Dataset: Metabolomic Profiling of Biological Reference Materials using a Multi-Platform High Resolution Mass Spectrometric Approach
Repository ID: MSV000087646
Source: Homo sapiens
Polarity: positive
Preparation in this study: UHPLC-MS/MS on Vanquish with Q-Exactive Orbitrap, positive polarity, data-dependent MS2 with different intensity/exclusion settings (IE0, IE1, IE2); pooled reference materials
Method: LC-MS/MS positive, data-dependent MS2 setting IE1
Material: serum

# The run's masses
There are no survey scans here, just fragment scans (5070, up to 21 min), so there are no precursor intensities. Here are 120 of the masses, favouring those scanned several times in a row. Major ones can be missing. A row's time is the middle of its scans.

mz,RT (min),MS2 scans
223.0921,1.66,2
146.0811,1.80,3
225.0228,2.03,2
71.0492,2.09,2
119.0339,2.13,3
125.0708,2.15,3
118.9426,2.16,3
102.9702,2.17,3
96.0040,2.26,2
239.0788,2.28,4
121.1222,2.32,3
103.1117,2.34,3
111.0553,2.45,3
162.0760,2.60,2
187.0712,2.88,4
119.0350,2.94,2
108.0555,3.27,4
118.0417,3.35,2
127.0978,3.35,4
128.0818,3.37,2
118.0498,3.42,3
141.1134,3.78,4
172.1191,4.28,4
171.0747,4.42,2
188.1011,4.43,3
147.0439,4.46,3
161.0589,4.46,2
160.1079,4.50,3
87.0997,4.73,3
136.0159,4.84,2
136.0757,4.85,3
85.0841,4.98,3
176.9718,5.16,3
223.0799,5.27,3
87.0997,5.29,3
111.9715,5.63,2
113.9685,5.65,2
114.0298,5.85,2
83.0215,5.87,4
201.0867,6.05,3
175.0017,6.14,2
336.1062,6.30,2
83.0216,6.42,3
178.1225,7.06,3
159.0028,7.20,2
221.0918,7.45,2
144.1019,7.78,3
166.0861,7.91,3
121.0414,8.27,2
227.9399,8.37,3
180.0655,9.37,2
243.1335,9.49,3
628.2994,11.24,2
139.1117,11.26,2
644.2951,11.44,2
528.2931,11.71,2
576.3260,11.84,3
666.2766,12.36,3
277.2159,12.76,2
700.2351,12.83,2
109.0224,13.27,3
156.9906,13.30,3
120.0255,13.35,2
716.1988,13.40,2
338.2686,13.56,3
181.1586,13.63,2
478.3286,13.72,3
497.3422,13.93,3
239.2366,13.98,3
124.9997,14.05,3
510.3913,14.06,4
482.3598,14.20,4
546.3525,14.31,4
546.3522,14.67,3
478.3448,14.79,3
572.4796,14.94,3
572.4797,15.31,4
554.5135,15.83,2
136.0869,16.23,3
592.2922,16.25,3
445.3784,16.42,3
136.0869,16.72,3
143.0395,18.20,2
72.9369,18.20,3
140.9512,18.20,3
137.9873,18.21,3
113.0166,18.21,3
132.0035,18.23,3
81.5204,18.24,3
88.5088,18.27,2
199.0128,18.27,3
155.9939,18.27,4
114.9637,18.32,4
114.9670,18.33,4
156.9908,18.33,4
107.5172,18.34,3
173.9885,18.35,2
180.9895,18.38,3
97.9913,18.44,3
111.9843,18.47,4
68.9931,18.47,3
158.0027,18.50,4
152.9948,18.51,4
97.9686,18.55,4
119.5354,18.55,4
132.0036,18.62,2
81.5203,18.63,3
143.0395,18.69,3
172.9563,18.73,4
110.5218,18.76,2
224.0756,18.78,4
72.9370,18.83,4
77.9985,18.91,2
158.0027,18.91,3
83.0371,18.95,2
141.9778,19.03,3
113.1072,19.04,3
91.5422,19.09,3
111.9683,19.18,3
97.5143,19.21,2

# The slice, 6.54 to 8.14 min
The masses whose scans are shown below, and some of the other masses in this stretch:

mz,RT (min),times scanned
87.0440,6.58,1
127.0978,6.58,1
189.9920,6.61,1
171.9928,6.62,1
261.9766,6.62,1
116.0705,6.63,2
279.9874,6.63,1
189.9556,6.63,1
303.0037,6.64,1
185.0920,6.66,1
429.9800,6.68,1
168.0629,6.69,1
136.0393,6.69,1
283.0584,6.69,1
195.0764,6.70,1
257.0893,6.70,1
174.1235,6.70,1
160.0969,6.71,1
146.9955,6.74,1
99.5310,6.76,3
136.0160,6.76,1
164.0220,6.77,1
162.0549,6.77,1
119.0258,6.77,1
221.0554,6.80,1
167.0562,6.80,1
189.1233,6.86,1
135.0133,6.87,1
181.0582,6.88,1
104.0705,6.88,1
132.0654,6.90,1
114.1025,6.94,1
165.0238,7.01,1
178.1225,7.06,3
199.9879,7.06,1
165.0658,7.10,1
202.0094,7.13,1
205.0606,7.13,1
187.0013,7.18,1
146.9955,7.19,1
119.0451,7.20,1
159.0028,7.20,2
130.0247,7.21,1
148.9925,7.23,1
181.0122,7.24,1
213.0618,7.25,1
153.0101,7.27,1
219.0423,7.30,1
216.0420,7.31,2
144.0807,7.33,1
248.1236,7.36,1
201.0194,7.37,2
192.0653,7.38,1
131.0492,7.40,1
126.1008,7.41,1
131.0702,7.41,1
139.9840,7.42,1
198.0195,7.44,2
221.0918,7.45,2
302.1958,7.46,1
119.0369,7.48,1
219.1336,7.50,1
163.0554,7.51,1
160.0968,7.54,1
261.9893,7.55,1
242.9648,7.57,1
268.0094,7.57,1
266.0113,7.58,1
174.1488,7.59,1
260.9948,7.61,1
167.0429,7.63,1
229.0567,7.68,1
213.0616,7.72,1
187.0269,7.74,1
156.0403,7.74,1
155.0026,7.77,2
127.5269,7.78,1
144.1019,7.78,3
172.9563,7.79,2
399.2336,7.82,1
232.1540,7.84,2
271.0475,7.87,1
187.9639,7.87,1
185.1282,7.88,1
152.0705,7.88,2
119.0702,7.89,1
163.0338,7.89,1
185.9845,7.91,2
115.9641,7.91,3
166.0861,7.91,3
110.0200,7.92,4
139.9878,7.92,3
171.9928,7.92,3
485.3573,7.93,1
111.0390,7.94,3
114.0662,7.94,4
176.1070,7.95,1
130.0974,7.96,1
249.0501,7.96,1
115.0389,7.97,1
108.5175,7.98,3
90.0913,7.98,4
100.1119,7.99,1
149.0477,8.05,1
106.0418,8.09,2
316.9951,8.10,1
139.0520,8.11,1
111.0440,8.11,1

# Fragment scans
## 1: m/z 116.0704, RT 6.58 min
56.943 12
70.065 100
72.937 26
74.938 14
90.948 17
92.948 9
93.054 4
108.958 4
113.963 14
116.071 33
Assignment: Likely Proline, O=C(O)C1CCCN1 (C5H9NO2, [M+H]+). Class: Carboxylic acids and derivatives.
Peaks:
  116.071: C5H10NO2+ precursor
  70.065: C4H8N+ pyrrolinium (proline/pyrrolidine immonium)
Candidates for C5H9NO2 [M+H]+, with the chance of each:
  82% Proline, O=C(O)C1CCCN1
  18% something else

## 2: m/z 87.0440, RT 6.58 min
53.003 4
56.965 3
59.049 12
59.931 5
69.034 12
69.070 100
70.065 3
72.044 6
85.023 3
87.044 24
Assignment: The ion is C4H7O2+. This scan alone may not settle the call. Some main peaks are unassigned, so the spectrum may be mixed.

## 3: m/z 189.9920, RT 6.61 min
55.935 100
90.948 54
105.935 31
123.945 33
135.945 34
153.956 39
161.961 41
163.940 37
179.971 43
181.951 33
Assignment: Reads as inorganic or metal-containing ion.

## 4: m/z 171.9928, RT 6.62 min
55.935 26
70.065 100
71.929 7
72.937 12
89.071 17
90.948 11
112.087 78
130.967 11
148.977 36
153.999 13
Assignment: Reads as iron adduct ion (FeC4H8N2O2+). This scan alone may not settle the call.

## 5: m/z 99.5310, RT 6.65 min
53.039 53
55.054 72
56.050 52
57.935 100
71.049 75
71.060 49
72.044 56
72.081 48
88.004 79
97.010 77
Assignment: No annotation.

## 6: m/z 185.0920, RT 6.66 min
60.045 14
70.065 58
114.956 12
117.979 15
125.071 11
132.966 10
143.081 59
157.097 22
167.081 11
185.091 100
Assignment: The ion is C8H13N2O3+.
Peaks:
  185.091: C8H13N2O3+ precursor
  167.081: C8H11N2O2+ (loss of H2O)
  157.097: C7H13N2O2+ (loss of CO)
  143.081: C6H11N2O2+ (loss of C2H2O)
  125.071: C6H9N2O+ (loss of C2H4O2)
  70.065: C4H8N+ (loss of C4H5NO3)
  60.045: C2H6NO+ (loss of C6H7NO2)

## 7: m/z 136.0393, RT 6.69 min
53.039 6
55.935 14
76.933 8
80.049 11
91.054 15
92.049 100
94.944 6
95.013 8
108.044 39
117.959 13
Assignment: The ion is C7H6NO2+.
Peaks:
  108.044: C6H6NO+ (loss of CO)
  95.013: C5H3O2+ (loss of C2H3N)
  92.049: C6H6N+ (loss of CO2)
  80.049: C5H6N+ (loss of C2O2)
  53.039: C4H5+ (loss of C3HNO2)
Candidates for C7H5NO2 [M+H]+, with the chance of each:
  13% 1H-pyrano[3,2-b]pyrrol-5-one, O=c1ccc2[nH]ccc2o1
  7% 2H-pyrano[3,4-c]pyrrol-4-one, O=c1occc2c[nH]cc12
  6% O=c1ccc2c[nH]cc2o1 (in silico)
  5% 1H-pyrano[4,3-b]pyrrol-4-one, O=c1occc2[nH]ccc12
  69% something else

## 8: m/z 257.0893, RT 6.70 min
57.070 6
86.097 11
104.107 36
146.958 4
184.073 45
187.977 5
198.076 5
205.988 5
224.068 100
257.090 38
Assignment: Fragments with one fitting formula: 104.107 C5H14NO+, 86.097 C5H12N+, 57.070 C4H9+. Candidate ion formulas, none certain: C7H18N2O6P+, score 0.19; C12H14N2NaO3+, score 0.12.

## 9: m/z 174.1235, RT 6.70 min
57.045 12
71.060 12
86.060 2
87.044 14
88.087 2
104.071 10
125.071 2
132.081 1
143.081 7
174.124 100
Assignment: Likely formula C7H15N3O2 ([M+H]+, ion C7H16N3O2+). Class: Carboxylic acids and derivatives.
Peaks:
  174.124: C7H16N3O2+ precursor
  143.081: C6H11N2O2+ (loss of CH5N)
  125.071: C6H9N2O+
  104.071: C4H10NO2+ (loss of C3H6N2)
  88.087: C3H10N3+ (loss of C4H6O2)
  87.044: C4H7O2+ (loss of C3H9N3)
  86.060: C4H8NO+ (loss of C3H8N2O)
  71.060: C3H7N2+ (loss of C4H9NO2)
  57.045: C2H5N2+ (loss of C5H11NO2)
Candidates for C7H15N3O2 [M+H]+, with the chance of each:
  21% CN=C(NC)NCCCC(=O)O (in silico)
  79% something else

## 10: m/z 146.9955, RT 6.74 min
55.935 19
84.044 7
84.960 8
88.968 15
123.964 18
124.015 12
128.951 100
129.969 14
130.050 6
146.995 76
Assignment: Tentative composition C4H4ClN2O2+. This spectrum alone may not be enough to confirm it.

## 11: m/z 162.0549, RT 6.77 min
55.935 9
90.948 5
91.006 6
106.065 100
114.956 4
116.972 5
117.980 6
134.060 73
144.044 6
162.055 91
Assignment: The ion is C9H8NO2+.
Peaks:
  162.055: C9H8NO2+ precursor
  144.044: C9H6NO+ (loss of H2O)
  134.060: C8H8NO+ (loss of CO)
  106.065: C7H8N+ (loss of C2O2)
Candidates for C9H7NO2 [M+H]+, with the chance of each:
  41% 1-Methylisatin, CN1C(=O)C(=O)c2ccccc21
  3% Cn1c2occc2c2ccoc21
  56% something else

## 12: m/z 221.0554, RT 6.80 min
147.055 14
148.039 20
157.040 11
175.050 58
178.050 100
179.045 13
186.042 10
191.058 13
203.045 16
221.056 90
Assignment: Likely formula C10H8N2O4 ([M+H]+, ion C10H9N2O4+).
Peaks:
  221.056: C10H9N2O4+ precursor
  203.045: C10H7N2O3+ (loss of H2O)
  179.045: C8H7N2O3+ (loss of C2H2O)
  178.050: C9H8NO3+ (loss of HNCO)
  175.050: C9H7N2O2+ (loss of CH2O2)
  157.040: C9H5N2O+ (loss of CH2O2 + H2O)
  148.039: C8H6NO2+ (loss of C2H3NO2)
  147.055: C8H7N2O+ (loss of C2H2O3)
Candidates for C10H8N2O4 [M+H]+, with the chance of each:
  8% ON=Cc1ccc(-c2ccc(C=NO)o2)o1
  3% N,8-dihydroxy-4-oxo-1H-quinoline-2-carboxamide, O=C(NO)c1cc(=O)c2cccc(O)c2[nH]1
  89% something else

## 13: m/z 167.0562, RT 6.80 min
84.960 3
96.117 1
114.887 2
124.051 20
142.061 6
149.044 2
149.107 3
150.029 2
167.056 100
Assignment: Likely formula C6H6N4O2 ([M+H]+, ion C6H7N4O2+).
Peaks:
  167.056: C6H7N4O2+ precursor
  150.029: C6H4N3O2+ (loss of NH3)
  124.051: C5H6N3O+ (loss of HNCO)
Candidates for C6H6N4O2 [M+H]+, with the chance of each:
  16% 7-methylxanthine, Cn1cnc2nc(O)nc(O)c21
  9% 8-Methylxanthine, Cc1nc2[nH]c(=O)[nH]c(=O)c2[nH]1
  5% 9-Methylxanthine, Cn1cnc2c(=O)[nH]c(=O)[nH]c21
  3% 5-amino-3-methylimidazo[4,5-d][1,3]oxazin-7-one, Cn1cnc2c(=O)oc(N)nc21
  67% something else

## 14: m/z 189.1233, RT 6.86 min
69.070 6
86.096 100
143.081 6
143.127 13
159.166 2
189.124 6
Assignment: Likely formula C8H16N2O3 ([M+H]+, ion C8H17N2O3+). Class: Carboxylic acids and derivatives.
Peaks:
  189.124: C8H17N2O3+ precursor
  143.081: C6H11N2O2+ (loss of C2H6O)
  86.096: C5H12N+ (loss of C3H5NO3)
  69.070: C5H9+ (loss of C3H8N2O3)
Candidates for C8H16N2O3 [M+H]+, with the chance of each:
  14% Gly-Ile, CCC(C)C(NC(=O)CN)C(=O)O
  86% something else

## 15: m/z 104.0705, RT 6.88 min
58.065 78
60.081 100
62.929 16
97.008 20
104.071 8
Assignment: Likely formula C4H9NO2 ([M+H]+, ion C4H10NO2+).
Peaks:
  104.071: C4H10NO2+ precursor
  60.081: C3H10N+ (loss of CO2)
  58.065: C3H8N+ (loss of CH2O2)
Candidates for C4H9NO2 [M+H]+, with the chance of each:
  33% N-Ethylglycine, CCNCC(=O)O
  11% Dimethylglycine, CN(C)CC(=O)O
  6% 2-aminobutyric acid, CCC(N)C(=O)O
  6% Methyl L-alaninate, COC(=O)C(C)N
  44% something else

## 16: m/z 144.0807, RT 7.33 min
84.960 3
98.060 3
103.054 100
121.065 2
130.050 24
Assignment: The ion is C10H10N+.
Peaks:
  103.054: C8H7+ (loss of C2H3N)

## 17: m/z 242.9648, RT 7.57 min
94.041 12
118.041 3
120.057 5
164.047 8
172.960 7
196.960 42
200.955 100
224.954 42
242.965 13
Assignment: Level 3: related to the [M+H]+ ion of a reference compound, O=C1CCc2ccc(O)cc2O1, with +Br -H (+77.9105 Da). That gives C9H7BrO3 ([M+H]+). Probably a brominated form; the site is not known. The scaffold is a hypothesis.
Peaks:
  242.965: C9H8BrO3+ precursor
  224.954: C9H6BrO2+ (loss of H2O)
  200.955: C7H6BrO2+ (loss of C2H2O)
  196.960: C8H6BrO+ (loss of CH2O2)
  172.960: C6H6BrO+ (loss of C3H2O2)

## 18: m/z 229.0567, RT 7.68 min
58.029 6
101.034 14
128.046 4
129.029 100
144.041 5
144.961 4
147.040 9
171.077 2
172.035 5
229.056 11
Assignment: Likely formula C7H8N4O5 ([M+H]+, ion C7H9N4O5+).
Peaks:
  229.056: C7H9N4O5+ precursor
  172.035: C5H6N3O4+ (loss of C2H3NO)
  147.040: C4H7N2O4+ (loss of C3H2N2O)
  144.041: C4H6N3O3+ (loss of C3H3NO2)
  129.029: C4H5N2O3+ (loss of C3H4N2O2)
  128.046: C4H6N3O2+ (loss of C3H3NO3)
  101.034: C3H5N2O2+ (loss of C4H4N2O3)
  58.029: C2H4NO+ (loss of C5H5N3O4)

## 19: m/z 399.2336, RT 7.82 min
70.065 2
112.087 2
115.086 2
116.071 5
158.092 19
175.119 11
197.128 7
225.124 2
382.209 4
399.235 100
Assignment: Likely formula C17H30N6O5 ([M+H]+, ion C17H31N6O5+). Class: Polypeptides.
Peaks:
  399.235: C17H31N6O5+ precursor
  382.209: C17H28N5O5+ (loss of NH3)
  225.124: C11H17N2O3+ (loss of C6H14N4O2)
  197.128: C10H17N2O2+
  175.119: C6H15N4O2+
  158.092: C6H12N3O2+
  116.071: C5H10NO2+
  115.086: C5H11N2O+
  112.087: C5H10N3+
  70.065: C4H8N+
Candidates for C17H30N6O5 [M+H]+, with the chance of each:
  45% CC(C)CC(NC(=O)C1CCC(=O)N1)C(=O)NC(CCCN=C(N)N)C(=O)O
  12% Pyroglutamylisoleucylarginine, CCC(C)C(NC(=O)C1CCC(=O)N1)C(=O)NC(CCCN=C(N)N)C(=O)O
  43% something else

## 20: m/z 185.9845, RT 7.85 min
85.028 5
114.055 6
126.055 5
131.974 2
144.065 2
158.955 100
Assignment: No confident match or formula.

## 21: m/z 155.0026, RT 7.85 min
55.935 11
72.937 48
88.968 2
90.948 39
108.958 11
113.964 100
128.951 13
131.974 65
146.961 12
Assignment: Reads as inorganic or metal-containing ion.

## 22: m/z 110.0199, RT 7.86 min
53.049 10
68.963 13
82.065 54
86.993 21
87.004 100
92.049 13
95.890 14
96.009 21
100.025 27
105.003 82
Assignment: Reads as inorganic or metal-containing ion. This scan alone may not settle the call.

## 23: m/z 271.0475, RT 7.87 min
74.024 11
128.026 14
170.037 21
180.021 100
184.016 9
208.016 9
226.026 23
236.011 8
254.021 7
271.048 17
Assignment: Likely formula C11H11ClN2O4 ([M+H]+, ion C11H12ClN2O4+).
Peaks:
  271.048: C11H12ClN2O4+ precursor
  254.021: C11H9ClNO4+ (loss of NH3)
  236.011: C11H7ClNO3+ (loss of H2O + NH3)
  226.026: C10H9ClNO3+ (loss of CH3NO)
  208.016: C10H7ClNO2+ (loss of CH5NO2)
  184.016: C8H7ClNO2+ (loss of C3H5NO2)
  180.021: C9H7ClNO+ (loss of C2H5NO3)
  170.037: C8H9ClNO+ (loss of C3H3NO3)
  128.026: C6H7ClN+ (loss of C5H5NO4)
  74.024: C2H4NO2+ (loss of C9H8ClNO2)
Candidates for C11H11ClN2O4 [M+H]+, with the chance of each:
  17% NC(CC(=O)c1ccc(Cl)cc1NC=O)C(=O)O (in silico)
  4% NC(CC1(O)C(=O)Nc2cccc(Cl)c21)C(=O)O
  79% something else

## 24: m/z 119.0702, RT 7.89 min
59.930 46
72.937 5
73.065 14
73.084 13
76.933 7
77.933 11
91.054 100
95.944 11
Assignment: Tentative composition C5H11O3+. Another ion of the same compound would help confirm this. Some main peaks are unassigned, so the spectrum may be mixed.

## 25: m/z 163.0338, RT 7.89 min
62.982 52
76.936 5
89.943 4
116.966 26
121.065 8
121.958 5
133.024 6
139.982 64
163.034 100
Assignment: Reads as inorganic or metal-containing ion.

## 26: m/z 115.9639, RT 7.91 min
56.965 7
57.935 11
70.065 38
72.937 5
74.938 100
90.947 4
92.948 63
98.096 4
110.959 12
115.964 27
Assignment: Reads as nickel adduct ion (NiC2H4NO+).

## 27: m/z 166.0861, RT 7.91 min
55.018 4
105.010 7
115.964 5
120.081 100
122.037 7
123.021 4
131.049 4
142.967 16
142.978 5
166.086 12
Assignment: Likely Phenylalanine, NC(Cc1ccccc1)C(=O)O (C9H11NO2, [M+H]+). Class: Carboxylic acids and derivatives.
Peaks:
  166.086: C9H12NO2+ precursor
  120.081: C8H10N+ phenylalanine immonium
Candidates for C9H11NO2 [M+H]+, with the chance of each:
  89% Phenylalanine, NC(Cc1ccccc1)C(=O)O
  11% something else

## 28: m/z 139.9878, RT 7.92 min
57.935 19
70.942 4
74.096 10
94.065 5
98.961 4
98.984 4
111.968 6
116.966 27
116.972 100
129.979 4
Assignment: Reads as inorganic or metal-containing ion.

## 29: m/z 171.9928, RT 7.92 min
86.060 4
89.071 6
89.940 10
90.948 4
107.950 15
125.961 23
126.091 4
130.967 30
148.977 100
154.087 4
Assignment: Reads as inorganic or metal-containing ion.

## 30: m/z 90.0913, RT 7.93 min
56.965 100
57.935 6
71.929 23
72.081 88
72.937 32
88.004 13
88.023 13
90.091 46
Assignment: The ion is C4H12NO+. Some main peaks are unassigned, so the spectrum may be mixed.

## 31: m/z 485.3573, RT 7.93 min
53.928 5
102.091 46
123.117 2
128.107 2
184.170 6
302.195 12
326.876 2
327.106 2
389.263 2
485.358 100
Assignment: Likely CC1(C)CC(OC(=O)CCC(=O)OC2CC(C)(C)N(CCO)C(C)(C)C2)CC(C)(C)N1CCO (C26H48N2O6, [M+H]+). Class: Piperidines.
Peaks:
  485.358: C26H49N2O6+ precursor
  302.195: C15H28NO5+ (piece *OC(=O)CCC(=O)OC1CC(C)(C)N(CCO)C(C)(C)C1)
  184.170: C11H22NO+ (piece *C1CC(C)(C)N(CCO)C(C)(C)C1)
  128.107: C7H14NO+
  102.091: C5H12NO+
Candidates for C26H48N2O6 [M+H]+, with the chance of each:
  71% CC1(C)CC(OC(=O)CCC(=O)OC2CC(C)(C)N(CCO)C(C)(C)C2)CC(C)(C)N1CCO
  4% CCON1C(C)(C)CC(OC(=O)CCC(=O)OC2CC(C)(C)N(OCC)C(C)(C)C2)CC1(C)C
  25% something else

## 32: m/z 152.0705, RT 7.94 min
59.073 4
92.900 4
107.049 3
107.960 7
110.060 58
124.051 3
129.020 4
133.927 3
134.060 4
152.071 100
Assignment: Likely Acetaminophen, CC(=O)Nc1ccc(O)cc1 (C8H9NO2, [M+H]+). This scan alone may not settle the call.
Peaks:
  152.071: C8H10NO2+ precursor
  134.060: C8H8NO+ (loss of H2O)
  110.060: C6H8NO+ (loss of C2H2O)
  107.049: C7H7O+ (loss of CH3NO)
Candidates for C8H9NO2 [M+H]+, with the chance of each:
  72% Acetaminophen, CC(=O)Nc1ccc(O)cc1
  28% something else

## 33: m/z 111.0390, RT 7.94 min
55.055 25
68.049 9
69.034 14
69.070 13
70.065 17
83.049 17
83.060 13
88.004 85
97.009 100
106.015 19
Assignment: No confident match or formula.

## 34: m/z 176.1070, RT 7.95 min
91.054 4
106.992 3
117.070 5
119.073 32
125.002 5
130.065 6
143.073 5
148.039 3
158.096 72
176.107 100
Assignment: The ion is C11H14NO+.
Peaks:
  176.107: C11H14NO+ precursor
  158.096: C11H12N+ (loss of H2O)
  130.065: C9H8N+ (loss of C2H6O)
  119.073: C8H9N+•
  117.070: C9H9+ (loss of C2H5NO)
  91.054: C7H7+ (loss of C4H7NO)

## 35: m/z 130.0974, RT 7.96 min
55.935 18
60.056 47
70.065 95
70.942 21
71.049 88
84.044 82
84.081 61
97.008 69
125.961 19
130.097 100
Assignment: Tentative composition C5H12N3O+. This spectrum alone may not be enough to confirm it.
Peaks:
  130.097: C5H12N3O+ precursor
  84.044: C4H6NO+ (loss of CH6N2)
  71.049: C4H7O+ (loss of CH5N3)
  70.065: C4H8N+ (loss of CH4N2O)
Candidates for C5H11N3O [M+H]+, with the chance of each:
  17% 4-guanidinobutanal, N=C(N)NCCCC=O
  3% 2-hydroxypyrrolidine-1-carboximidamide, N=C(N)N1CCCC1O
  80% something else

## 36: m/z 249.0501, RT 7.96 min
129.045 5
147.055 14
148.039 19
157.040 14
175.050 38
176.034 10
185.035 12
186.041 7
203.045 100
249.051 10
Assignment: Likely formula C11H8N2O5 ([M+H]+, ion C11H9N2O5+).
Peaks:
  249.051: C11H9N2O5+ precursor
  203.045: C10H7N2O3+ (loss of CH2O2)
  176.034: C9H6NO3+ (loss of C2H3NO2)
  175.050: C9H7N2O2+ (loss of C2H2O3)
  157.040: C9H5N2O+ (loss of C2H4O4)
  148.039: C8H6NO2+ (loss of C3H3NO3)
  147.055: C8H7N2O+ (loss of C3H2O4)
  129.045: C8H5N2+ (loss of C3H4O5)

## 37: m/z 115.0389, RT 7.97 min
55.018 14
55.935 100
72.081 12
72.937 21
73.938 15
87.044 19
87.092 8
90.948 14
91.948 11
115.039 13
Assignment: The ion is C5H7O3+. This scan alone may not settle the call. Some main peaks are unassigned, so the spectrum may be mixed.

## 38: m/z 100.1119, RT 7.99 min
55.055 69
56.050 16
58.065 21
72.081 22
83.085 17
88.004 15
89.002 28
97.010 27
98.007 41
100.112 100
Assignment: Likely formula C6H13N ([M+H]+, ion C6H14N+).

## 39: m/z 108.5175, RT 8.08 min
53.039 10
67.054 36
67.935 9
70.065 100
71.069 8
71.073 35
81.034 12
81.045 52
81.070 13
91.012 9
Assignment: Unknown.

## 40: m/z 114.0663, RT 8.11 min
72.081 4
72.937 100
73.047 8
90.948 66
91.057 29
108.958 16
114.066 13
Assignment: Tentative composition C4H8N3O+. This spectrum alone may not be enough to confirm it. Some main peaks are unassigned, so the spectrum may be mixed.

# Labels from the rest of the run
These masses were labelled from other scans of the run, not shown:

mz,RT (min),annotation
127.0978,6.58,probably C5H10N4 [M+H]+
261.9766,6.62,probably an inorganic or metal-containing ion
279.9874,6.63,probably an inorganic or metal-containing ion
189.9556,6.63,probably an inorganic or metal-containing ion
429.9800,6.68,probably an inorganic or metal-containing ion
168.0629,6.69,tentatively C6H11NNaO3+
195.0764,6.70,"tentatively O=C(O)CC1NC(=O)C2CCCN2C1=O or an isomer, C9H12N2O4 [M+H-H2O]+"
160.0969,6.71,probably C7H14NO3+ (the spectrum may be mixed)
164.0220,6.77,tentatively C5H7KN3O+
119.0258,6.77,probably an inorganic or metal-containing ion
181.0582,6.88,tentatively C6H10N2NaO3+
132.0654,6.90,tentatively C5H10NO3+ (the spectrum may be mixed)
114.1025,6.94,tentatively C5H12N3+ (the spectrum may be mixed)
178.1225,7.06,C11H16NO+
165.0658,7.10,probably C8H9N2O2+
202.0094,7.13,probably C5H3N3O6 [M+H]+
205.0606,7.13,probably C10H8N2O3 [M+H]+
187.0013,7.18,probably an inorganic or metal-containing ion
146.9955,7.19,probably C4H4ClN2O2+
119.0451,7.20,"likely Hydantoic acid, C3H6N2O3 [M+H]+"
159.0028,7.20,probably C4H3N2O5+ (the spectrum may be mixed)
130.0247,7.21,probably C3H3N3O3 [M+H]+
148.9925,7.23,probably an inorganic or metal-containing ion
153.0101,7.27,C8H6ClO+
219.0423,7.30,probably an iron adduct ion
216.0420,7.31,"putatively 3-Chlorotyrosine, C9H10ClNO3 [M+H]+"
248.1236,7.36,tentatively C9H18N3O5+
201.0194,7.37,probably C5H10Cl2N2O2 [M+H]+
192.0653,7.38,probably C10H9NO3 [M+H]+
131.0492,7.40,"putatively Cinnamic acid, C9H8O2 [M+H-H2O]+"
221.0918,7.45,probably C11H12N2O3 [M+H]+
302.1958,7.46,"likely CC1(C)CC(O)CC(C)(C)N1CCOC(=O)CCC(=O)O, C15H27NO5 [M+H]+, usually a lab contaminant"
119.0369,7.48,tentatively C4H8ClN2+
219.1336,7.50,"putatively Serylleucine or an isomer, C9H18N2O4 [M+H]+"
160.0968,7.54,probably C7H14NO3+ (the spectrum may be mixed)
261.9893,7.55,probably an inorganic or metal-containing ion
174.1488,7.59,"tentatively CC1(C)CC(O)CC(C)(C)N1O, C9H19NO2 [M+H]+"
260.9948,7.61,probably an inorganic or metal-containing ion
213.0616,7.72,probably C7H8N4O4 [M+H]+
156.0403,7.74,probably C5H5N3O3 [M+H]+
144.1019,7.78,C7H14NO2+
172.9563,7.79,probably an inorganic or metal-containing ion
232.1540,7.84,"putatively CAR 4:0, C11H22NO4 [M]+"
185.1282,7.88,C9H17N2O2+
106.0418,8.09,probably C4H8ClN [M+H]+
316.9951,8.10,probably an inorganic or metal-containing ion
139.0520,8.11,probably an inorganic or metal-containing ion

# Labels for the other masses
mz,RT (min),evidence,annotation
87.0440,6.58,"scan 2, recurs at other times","probably C4H7O2+ (the spectrum may be mixed) (perhaps background, or a peak's tail)"
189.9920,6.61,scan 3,probably an inorganic or metal-containing ion
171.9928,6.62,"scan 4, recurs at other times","probably an iron adduct ion (perhaps background, or a peak's tail)"
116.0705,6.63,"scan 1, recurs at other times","likely Proline, C5H9NO2 [M+H]+ (perhaps background, or a peak's tail)"
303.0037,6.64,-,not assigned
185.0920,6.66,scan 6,C8H13N2O3+
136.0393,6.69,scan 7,C7H6NO2+
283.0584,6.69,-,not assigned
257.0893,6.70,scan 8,not assigned
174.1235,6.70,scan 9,probably C7H15N3O2 [M+H]+
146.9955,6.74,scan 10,tentatively C4H4ClN2O2+
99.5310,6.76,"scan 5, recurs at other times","not assigned (perhaps background, or a peak's tail)"
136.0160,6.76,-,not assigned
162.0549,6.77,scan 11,C9H8NO2+
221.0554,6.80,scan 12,probably C10H8N2O4 [M+H]+
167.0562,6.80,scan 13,probably C6H6N4O2 [M+H]+
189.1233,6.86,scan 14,probably C8H16N2O3 [M+H]+
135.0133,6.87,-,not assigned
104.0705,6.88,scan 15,probably C4H9NO2 [M+H]+
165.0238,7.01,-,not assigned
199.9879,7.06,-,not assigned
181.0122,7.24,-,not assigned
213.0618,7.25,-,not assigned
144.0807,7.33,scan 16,C10H10N+
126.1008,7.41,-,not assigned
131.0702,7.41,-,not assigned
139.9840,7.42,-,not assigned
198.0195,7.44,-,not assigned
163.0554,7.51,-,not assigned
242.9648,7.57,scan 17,probably C9H7BrO3 [M+H]+
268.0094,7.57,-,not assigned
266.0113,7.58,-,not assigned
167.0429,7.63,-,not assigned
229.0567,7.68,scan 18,probably C7H8N4O5 [M+H]+
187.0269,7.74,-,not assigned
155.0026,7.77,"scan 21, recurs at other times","probably an inorganic or metal-containing ion (perhaps background, or a peak's tail)"
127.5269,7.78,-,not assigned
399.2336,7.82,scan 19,probably C17H30N6O5 [M+H]+
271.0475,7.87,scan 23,probably C11H11ClN2O4 [M+H]+
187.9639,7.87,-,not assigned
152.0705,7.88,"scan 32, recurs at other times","likely Acetaminophen, C8H9NO2 [M+H]+ (perhaps background, or a peak's tail)"
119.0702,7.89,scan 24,tentatively C5H11O3+ (the spectrum may be mixed)
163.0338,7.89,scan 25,probably an inorganic or metal-containing ion
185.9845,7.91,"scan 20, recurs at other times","not assigned (perhaps background, or a peak's tail)"
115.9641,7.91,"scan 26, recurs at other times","probably a nickel adduct ion (perhaps background, or a peak's tail)"
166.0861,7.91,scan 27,"likely Phenylalanine, C9H11NO2 [M+H]+"
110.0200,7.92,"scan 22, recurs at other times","probably an inorganic or metal-containing ion (perhaps background, or a peak's tail)"
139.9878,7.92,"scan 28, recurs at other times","probably an inorganic or metal-containing ion (perhaps background, or a peak's tail)"
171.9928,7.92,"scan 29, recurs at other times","probably an inorganic or metal-containing ion (perhaps background, or a peak's tail)"
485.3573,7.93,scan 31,"likely CC1(C)CC(OC(=O)CCC(=O)OC2CC(C)(C)N(CCO)C(C)(C)C2)CC(C)(C)N1CCO, C26H48N2O6 [M+H]+, usually a lab contaminant"
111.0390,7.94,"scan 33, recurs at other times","not assigned (perhaps background, or a peak's tail)"
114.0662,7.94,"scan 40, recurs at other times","tentatively C4H8N3O+ (the spectrum may be mixed) (perhaps background, or a peak's tail)"
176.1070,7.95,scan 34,C11H14NO+
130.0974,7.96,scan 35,tentatively C5H12N3O+
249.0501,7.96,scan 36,probably C11H8N2O5 [M+H]+
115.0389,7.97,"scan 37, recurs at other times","probably C5H7O3+ (the spectrum may be mixed) (perhaps background, or a peak's tail)"
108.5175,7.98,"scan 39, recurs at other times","not assigned (perhaps background, or a peak's tail)"
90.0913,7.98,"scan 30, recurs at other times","probably C4H12NO+ (the spectrum may be mixed) (perhaps background, or a peak's tail)"
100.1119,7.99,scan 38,probably C6H13N [M+H]+
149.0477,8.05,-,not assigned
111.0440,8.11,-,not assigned